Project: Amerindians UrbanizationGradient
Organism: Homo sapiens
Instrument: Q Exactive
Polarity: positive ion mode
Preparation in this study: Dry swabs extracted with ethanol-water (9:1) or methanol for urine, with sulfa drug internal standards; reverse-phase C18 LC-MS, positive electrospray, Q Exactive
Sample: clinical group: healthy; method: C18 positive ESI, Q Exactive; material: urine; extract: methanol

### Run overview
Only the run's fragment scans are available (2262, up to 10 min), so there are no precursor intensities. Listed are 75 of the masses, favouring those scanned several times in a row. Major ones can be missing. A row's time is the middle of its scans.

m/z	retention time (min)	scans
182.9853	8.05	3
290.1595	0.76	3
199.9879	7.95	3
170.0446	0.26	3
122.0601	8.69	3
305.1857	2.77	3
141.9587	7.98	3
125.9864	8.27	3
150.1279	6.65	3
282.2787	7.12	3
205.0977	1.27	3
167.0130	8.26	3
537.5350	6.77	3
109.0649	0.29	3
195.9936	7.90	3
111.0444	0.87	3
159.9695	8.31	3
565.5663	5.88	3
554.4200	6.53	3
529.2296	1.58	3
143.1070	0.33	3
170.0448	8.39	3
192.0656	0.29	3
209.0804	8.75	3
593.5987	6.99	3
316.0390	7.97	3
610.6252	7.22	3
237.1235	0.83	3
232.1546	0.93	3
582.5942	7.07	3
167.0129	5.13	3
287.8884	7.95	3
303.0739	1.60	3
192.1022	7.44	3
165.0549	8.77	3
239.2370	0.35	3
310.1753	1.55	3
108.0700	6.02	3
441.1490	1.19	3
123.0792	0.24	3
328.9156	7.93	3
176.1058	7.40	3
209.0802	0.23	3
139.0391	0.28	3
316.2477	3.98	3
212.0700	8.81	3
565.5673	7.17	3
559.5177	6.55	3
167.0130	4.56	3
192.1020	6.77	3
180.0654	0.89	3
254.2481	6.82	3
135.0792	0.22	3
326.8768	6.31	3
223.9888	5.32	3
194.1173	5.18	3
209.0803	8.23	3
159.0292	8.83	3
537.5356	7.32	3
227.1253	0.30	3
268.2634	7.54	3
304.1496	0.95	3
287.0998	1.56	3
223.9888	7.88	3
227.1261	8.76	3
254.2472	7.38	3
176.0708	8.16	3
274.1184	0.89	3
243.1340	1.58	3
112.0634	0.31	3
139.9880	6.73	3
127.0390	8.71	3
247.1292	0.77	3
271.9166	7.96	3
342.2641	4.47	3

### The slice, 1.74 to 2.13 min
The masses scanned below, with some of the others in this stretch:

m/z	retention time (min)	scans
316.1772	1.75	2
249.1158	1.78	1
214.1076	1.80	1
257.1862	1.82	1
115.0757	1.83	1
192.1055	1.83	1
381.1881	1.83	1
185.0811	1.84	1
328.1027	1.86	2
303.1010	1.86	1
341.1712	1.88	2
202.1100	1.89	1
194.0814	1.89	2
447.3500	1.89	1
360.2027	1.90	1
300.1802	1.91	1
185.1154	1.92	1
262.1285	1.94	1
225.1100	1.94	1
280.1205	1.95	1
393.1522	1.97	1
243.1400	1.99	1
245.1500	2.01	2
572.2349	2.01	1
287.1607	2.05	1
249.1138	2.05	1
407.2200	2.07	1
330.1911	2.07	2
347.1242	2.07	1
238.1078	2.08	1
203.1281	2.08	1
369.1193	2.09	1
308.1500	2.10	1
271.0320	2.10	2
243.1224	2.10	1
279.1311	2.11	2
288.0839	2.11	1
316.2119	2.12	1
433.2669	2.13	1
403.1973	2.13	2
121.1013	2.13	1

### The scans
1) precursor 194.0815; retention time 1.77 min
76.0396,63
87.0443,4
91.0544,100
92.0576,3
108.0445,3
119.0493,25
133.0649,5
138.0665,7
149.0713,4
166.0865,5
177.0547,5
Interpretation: Likely Phenylacetylglycine, O=C(O)CNC(=O)Cc1ccccc1 (C10H11NO3, [M+H]+). Likely class: Carboxylic acids and derivatives.
Peak formulas, by exact mass:
  76.0396 C2H6NO2+
  87.0443 C4H7O2+
  91.0544 C7H7+ benzyl/tropylium
  119.0493 C8H7O+ (*C(=O)Cc1ccccc1)
  133.0649 C9H9O+
  166.0865 C9H12NO2+
  177.0547 C10H9O3+
Possible structures for C10H11NO3 [M+H]+ (probability):
  Phenylacetylglycine, O=C(O)CNC(=O)Cc1ccccc1 (0.88)
  none of these (0.12)

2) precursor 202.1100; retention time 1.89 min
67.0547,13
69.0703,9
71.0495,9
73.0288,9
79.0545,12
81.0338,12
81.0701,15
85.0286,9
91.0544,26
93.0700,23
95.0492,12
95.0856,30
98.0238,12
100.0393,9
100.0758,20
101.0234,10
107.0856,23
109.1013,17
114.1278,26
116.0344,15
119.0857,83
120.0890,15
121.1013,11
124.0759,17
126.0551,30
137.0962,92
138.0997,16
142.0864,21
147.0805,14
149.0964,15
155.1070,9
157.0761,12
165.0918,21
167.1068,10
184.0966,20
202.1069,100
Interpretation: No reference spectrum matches. No formula scored well. By mass alone: 157.0761 C10H9N2+, 121.1013 C9H13+, 114.1278 C7H16N+, 109.1013 C8H13+, 107.0856 C8H11+, 95.0856 C7H11+, 93.0700 C7H9+, 81.0701 C6H9+, 79.0545 C6H7+, 69.0703 C5H9+, 67.0547 C5H7+.

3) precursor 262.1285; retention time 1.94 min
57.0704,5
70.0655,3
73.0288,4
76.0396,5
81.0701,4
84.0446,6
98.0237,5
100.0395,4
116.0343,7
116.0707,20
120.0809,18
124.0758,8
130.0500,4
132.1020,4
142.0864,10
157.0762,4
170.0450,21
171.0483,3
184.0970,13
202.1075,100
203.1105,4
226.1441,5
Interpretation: C11H20NO6+; most likely C11H19NO6 as [M+H]+. No structure assigned. Likely class: Carboxylic acids and derivatives.
Peak formulas, by exact mass:
  57.0704 C4H9+
  76.0396 C2H6NO2+
  84.0446 C4H6NO+
  98.0237 C4H4NO2+
  100.0395 C4H6NO2+
  116.0343 C4H6NO3+
  116.0707 C5H10NO2+
  120.0809 C8H10N+
  124.0758 C7H10NO+
  132.1020 C6H14NO2+
  142.0864 C7H12NO2+
  184.0970 C9H14NO3+
  202.1075 C9H16NO4+
Possible structures for C11H19NO6 [M+H]+ (probability):
  CC(=O)OCC(C)(C)C(O)C(=O)NCCC(=O)O (in silico) (0.12)
  CC(=O)OC(=O)CCNC(=O)C(O)C(C)(C)CO (0.05)
  none of these (0.83)

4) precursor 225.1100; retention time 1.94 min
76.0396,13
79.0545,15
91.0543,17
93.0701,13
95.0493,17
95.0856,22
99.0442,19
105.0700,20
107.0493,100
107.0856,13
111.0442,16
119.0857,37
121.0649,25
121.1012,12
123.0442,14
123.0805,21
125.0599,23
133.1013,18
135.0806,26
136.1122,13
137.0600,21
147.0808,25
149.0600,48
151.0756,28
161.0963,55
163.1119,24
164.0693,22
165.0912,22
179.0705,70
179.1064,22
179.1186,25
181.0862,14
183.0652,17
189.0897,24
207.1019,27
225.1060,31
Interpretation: C10H18NaO4+; most likely C10H18O4 as [M+Na]+. No structure assigned. Another ion of the same compound would help confirm this.
Peak formulas, by exact mass:
  79.0545 C6H7+
  91.0543 C7H7+
  93.0701 C7H9+
  95.0493 C6H7O+
  95.0856 C7H11+
  99.0442 C5H7O2+
  105.0700 C8H9+
  107.0493 C7H7O+
  107.0856 C8H11+
  111.0442 C6H7O2+
  119.0857 C9H11+
  121.0649 C8H9O+
  121.1012 C9H13+
  123.0442 C7H7O2+
  123.0805 C8H11O+
  125.0599 C7H9O2+
  133.1013 C10H13+
  135.0806 C9H11O+
  137.0600 C8H9O2+
  147.0808 C10H11O+
  151.0756 C9H11O2+
  165.0912 C10H13O2+

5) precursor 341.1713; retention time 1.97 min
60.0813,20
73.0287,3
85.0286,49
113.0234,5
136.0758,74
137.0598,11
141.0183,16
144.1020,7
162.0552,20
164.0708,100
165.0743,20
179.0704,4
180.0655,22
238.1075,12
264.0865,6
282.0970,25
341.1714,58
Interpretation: Tentative composition C16H25N2O6+.
Peak formulas, by exact mass:
  60.0813 C3H10N+
  85.0286 C4H5O2+
  113.0234 C5H5O3+
  136.0758 C8H10NO+
  137.0598 C8H9O2+
  141.0183 C6H5O4+
  144.1020 C7H14NO2+
  162.0552 C9H8NO2+
  164.0708 C9H10NO2+
  180.0655 C9H10NO3+
  238.1075 C12H16NO4+
  264.0865 C13H14NO5+
  282.0970 C13H16NO6+
  341.1714 C16H25N2O6+ (precursor)

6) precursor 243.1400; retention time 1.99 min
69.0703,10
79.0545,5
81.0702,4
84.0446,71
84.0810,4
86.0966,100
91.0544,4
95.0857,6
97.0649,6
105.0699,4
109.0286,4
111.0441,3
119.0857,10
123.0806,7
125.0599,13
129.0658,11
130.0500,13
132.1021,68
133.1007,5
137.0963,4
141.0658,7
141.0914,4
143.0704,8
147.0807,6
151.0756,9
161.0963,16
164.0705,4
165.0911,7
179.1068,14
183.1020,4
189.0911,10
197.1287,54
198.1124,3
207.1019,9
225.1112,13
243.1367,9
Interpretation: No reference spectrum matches. No formula scored well. By mass alone: 125.0599 C7H9O2+, 123.0806 C8H11O+, 119.0857 C9H11+, 97.0649 C6H9O+, 95.0857 C7H11+, 69.0703 C5H9+.

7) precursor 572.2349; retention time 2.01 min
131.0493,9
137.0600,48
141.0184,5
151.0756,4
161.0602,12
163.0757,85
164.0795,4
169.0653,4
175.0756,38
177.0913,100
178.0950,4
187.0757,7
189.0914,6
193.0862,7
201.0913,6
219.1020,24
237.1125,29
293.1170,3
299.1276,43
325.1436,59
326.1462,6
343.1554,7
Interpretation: C26H38NO13+; most likely C26H34O13 as [M+NH4]+. No structure assigned.
Peak formulas, by exact mass:
  131.0493 C9H7O+
  137.0600 C8H9O2+
  141.0184 C6H5O4+
  151.0756 C9H11O2+
  161.0602 C10H9O2+
  163.0757 C10H11O2+
  169.0653 C12H9O+
  175.0756 C11H11O2+
  177.0913 C11H13O2+
  187.0757 C12H11O2+
  189.0914 C12H13O2+
  193.0862 C11H13O3+
  201.0913 C13H13O2+
  219.1020 C13H15O3+
  237.1125 C13H17O4+
  299.1276 C18H19O4+
  343.1554 C20H23O5+

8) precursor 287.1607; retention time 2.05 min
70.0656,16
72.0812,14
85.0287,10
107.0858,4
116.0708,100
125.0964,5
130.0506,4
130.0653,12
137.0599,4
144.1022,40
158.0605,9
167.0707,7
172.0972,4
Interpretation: C13H23N2O5+; most likely C13H22N2O5 as [M+H]+. No structure assigned. Likely class: Carboxylic acids and derivatives.
Peak formulas, by exact mass:
  70.0656 C4H8N+
  72.0812 C4H10N+
  85.0287 C4H5O2+
  107.0858 C8H11+
  116.0708 C5H10NO2+
  125.0964 C8H13O+
  130.0653 C9H8N+
  144.1022 C7H14NO2+
  158.0605 C10H8NO+
  167.0707 C9H11O3+
  172.0972 C8H14NO3+
Possible structures for C13H22N2O5 [M+H]+ (probability):
  CC(O)C(=O)NC(C(=O)N1CCCC1C(=O)O)C(C)C (in silico) (0.13)
  none of these (0.87)

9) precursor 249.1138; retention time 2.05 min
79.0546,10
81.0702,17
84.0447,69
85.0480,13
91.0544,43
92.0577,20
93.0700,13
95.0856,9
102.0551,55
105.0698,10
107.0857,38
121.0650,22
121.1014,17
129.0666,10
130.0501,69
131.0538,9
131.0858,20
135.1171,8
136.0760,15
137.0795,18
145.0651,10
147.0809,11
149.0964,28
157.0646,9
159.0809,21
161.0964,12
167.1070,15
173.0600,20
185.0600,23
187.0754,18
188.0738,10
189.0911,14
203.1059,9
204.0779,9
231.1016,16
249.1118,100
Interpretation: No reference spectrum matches. No formula scored well. By mass alone: 149.0964 C10H13O+, 135.1171 C10H15+, 131.0858 C10H11+, 121.1014 C9H13+, 121.0650 C8H9O+, 107.0857 C8H11+, 105.0698 C8H9+, 95.0856 C7H11+, 93.0700 C7H9+, 91.0544 C7H7+, 81.0702 C6H9+, 79.0546 C6H7+.

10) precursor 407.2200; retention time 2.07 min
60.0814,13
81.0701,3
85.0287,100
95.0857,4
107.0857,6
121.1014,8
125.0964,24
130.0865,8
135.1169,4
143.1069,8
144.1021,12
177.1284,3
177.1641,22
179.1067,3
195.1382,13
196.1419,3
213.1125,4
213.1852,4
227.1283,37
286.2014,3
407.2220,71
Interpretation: C18H35N2O6S+; most likely C18H34N2O6S as [M+H]+. No structure assigned. A better scan would help confirm this.
Peak formulas, by exact mass:
  60.0814 C3H10N+
  85.0287 C4H5O2+
  95.0857 C7H11+
  107.0857 C8H11+
  121.1014 C9H13+
  125.0964 C8H13O+
  130.0865 C6H12NO2+
  143.1069 C8H15O2+
  144.1021 C7H14NO2+
  177.1641 C13H21+
  195.1382 C12H19O2+
  213.1125 C11H17O4+
  213.1852 C13H25O2+
  227.1283 C12H19O4+
  407.2220 C18H35N2O6S+ (precursor)
Possible structures for C18H34N2O6S [M+H]+ (probability):
  CCCCCC(CC(=O)OC(CC(=O)[O-])C[N+](C)(C)C)SCC(N)C(=O)O (in silico) (0.13)
  none of these (0.87)

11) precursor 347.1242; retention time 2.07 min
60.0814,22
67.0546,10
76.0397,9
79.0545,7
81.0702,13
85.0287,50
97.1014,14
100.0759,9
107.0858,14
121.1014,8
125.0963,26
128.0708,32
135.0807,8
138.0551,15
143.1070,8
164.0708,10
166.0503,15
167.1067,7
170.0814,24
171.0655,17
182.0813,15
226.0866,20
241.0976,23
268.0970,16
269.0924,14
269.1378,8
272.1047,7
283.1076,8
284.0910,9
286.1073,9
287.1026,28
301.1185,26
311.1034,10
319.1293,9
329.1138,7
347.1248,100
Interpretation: Tentative composition C17H19N2O6+. A better scan would help confirm this.
Peak formulas, by exact mass:
  60.0814 C3H10N+
  67.0546 C5H7+
  76.0397 C2H6NO2+
  79.0545 C6H7+
  81.0702 C6H9+
  85.0287 C4H5O2+
  97.1014 C7H13+
  100.0759 C5H10NO+
  107.0858 C8H11+
  121.1014 C9H13+
  125.0963 C8H13O+
  128.0708 C6H10NO2+
  135.0807 C9H11O+
  138.0551 C7H8NO2+
  164.0708 C9H10NO2+
  166.0503 C8H8NO3+
  167.1067 C10H15O2+
  170.0814 C8H12NO3+
  171.0655 C8H11O4+
  182.0813 C9H12NO3+
  226.0866 C14H12NO2+
  241.0976 C14H13N2O2+
  268.0970 C16H14NO3+
  269.0924 C15H13N2O3+
  272.1047 C16H16O4+•
  283.1076 C16H15N2O3+
  284.0910 C16H14NO4+
  286.1073 C16H16NO4+
  287.1026 C15H15N2O4+
  301.1185 C16H17N2O4+
  311.1034 C17H15N2O4+
  319.1293 C16H19N2O5+
  329.1138 C17H17N2O5+
  347.1248 C17H19N2O6+ (precursor)

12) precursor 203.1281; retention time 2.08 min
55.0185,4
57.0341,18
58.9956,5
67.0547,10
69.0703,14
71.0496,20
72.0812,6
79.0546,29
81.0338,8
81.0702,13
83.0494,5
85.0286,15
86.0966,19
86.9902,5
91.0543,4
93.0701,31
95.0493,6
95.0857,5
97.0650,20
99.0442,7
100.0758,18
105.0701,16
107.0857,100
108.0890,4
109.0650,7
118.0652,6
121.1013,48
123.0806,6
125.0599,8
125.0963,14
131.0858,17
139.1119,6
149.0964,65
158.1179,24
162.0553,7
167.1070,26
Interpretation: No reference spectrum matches. No formula scored well. Precursor loses 2 H2O to 167.1070, 3 H2O to 149.0964. By mass alone: 158.1179 C8H16NO2+, 139.1119 C9H15O+, 125.0963 C8H13O+, 118.0652 C8H8N+, 99.0442 C5H7O2+, 97.0650 C6H9O+, 95.0857 C7H11+, 86.0966 C5H12N+, 85.0286 C4H5O2+, 81.0702 C6H9+, 72.0812 C4H10N+, 71.0496 C4H7O+, 69.0703 C5H9+, 67.0547 C5H7+, 57.0341 C3H5O+.

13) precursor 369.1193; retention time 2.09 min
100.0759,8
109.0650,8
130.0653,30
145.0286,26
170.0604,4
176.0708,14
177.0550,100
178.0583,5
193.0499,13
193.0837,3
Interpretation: Tentative composition C17H21O9+. A better scan would help confirm this.
Peak formulas, by exact mass:
  109.0650 C7H9O+
  145.0286 C9H5O2+
  177.0550 C10H9O3+
  193.0499 C10H9O4+
Possible structures (probability):
  5-(3'-hydroxyphenyl)-gamma-valerolactone-3'-O-glucuronide, O=C1CCC(Cc2cccc(OC3OC(C(=O)O)C(O)C(O)C3O)c2)O1 as [M+H]+ (0.15)
  5-(4'-hydroxyphenyl)-gamma-valerolactone 4'-glucuronide, O=C1CCC(Cc2ccc(OC3OC(C(=O)O)C(O)C(O)C3O)cc2)O1 as [M+H]+ (0.07)
  O=C(CCC(O)Cc1cccc(O)c1)OC1OC(C(=O)O)C(O)C(O)C1O as [M+H-H2O]+ (0.03)
  none of these (0.75)

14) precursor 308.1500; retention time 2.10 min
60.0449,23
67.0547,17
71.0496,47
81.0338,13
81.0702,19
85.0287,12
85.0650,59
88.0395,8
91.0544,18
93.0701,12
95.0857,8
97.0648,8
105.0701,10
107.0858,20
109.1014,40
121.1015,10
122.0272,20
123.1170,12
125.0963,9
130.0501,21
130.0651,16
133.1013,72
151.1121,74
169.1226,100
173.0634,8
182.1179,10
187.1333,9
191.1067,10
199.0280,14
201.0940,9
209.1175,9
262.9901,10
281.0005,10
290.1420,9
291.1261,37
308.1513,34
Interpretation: Tentative composition C16H22NO5+. A better scan would help confirm this.
Peak formulas, by exact mass:
  60.0449 C2H6NO+
  67.0547 C5H7+
  71.0496 C4H7O+
  81.0338 C5H5O+
  81.0702 C6H9+
  85.0287 C4H5O2+
  85.0650 C5H9O+
  88.0395 C3H6NO2+
  91.0544 C7H7+
  93.0701 C7H9+
  95.0857 C7H11+
  97.0648 C6H9O+
  105.0701 C8H9+
  107.0858 C8H11+
  109.1014 C8H13+
  121.1015 C9H13+
  123.1170 C9H15+
  125.0963 C8H13O+
  130.0501 C5H8NO3+
  130.0651 C9H8N+
  133.1013 C10H13+
  151.1121 C10H15O+
  169.1226 C10H17O2+
  182.1179 C10H16NO2+
  187.1333 C10H19O3+
  191.1067 C12H15O2+
  209.1175 C12H17O3+
  308.1513 C16H22NO5+ (precursor)

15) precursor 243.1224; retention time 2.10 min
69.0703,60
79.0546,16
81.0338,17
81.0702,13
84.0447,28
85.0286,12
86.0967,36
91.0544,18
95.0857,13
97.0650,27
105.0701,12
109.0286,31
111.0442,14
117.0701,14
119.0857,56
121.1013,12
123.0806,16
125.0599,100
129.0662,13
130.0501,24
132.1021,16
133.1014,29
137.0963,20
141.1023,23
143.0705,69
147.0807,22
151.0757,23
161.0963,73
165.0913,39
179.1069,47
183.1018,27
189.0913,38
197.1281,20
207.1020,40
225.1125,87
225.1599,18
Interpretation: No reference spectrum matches. No formula scored well. Precursor loses H2O to 225.1125, 2 H2O to 207.1020, 3 H2O to 189.0913, CH2O2 + H2O to 179.1069. By mass alone: 143.0705 C7H11O3+, 141.1023 C7H13N2O+, 137.0963 C9H13O+, 133.1014 C10H13+, 132.1021 C6H14NO2+, 125.0599 C7H9O2+, 123.0806 C8H11O+, 121.1013 C9H13+, 119.0857 C9H11+, 117.0701 C9H9+, 111.0442 C6H7O2+, 109.0286 C6H5O2+, 105.0701 C8H9+, 97.0650 C6H9O+, 95.0857 C7H11+, 91.0544 C7H7+, 86.0967 C5H12N+, 85.0286 C4H5O2+, 84.0447 C4H6NO+, 81.0702 C6H9+, 81.0338 C5H5O+, 79.0546 C6H7+, 69.0703 C5H9+.

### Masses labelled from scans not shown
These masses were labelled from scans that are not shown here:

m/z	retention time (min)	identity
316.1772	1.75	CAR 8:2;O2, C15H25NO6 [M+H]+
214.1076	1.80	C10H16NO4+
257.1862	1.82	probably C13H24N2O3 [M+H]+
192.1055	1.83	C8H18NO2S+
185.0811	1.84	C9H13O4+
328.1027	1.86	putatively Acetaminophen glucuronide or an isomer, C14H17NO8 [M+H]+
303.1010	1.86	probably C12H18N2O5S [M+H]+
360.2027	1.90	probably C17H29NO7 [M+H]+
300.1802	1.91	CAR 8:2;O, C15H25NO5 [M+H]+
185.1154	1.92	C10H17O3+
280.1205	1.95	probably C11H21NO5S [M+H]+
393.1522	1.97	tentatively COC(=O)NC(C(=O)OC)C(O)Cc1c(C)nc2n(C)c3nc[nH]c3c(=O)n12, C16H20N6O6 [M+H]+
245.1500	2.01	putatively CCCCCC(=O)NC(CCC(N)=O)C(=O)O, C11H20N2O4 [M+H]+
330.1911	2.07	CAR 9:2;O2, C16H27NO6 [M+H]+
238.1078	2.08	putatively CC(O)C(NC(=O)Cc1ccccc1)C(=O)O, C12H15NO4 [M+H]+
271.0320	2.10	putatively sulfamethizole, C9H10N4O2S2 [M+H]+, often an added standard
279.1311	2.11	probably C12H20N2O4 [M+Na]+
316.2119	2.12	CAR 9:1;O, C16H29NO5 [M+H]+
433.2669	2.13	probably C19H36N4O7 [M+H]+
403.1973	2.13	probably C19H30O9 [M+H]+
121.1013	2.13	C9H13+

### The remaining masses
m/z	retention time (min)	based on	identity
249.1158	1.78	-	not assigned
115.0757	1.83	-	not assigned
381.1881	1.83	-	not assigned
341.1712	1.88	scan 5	tentatively C16H25N2O6+
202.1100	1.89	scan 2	not assigned
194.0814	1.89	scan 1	likely Phenylacetylglycine, C10H11NO3 [M+H]+
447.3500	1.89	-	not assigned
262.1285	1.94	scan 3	probably C11H19NO6 [M+H]+
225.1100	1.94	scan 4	probably C10H18O4 [M+Na]+
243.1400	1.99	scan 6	not assigned
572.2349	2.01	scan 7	probably C26H34O13 [M+NH4]+
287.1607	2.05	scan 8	probably C13H22N2O5 [M+H]+
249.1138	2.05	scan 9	not assigned
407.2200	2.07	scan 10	probably C18H34N2O6S [M+H]+
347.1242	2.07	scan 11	tentatively C17H19N2O6+
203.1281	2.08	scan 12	not assigned
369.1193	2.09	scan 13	tentatively C17H21O9+
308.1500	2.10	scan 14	tentatively C16H22NO5+
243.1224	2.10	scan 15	not assigned
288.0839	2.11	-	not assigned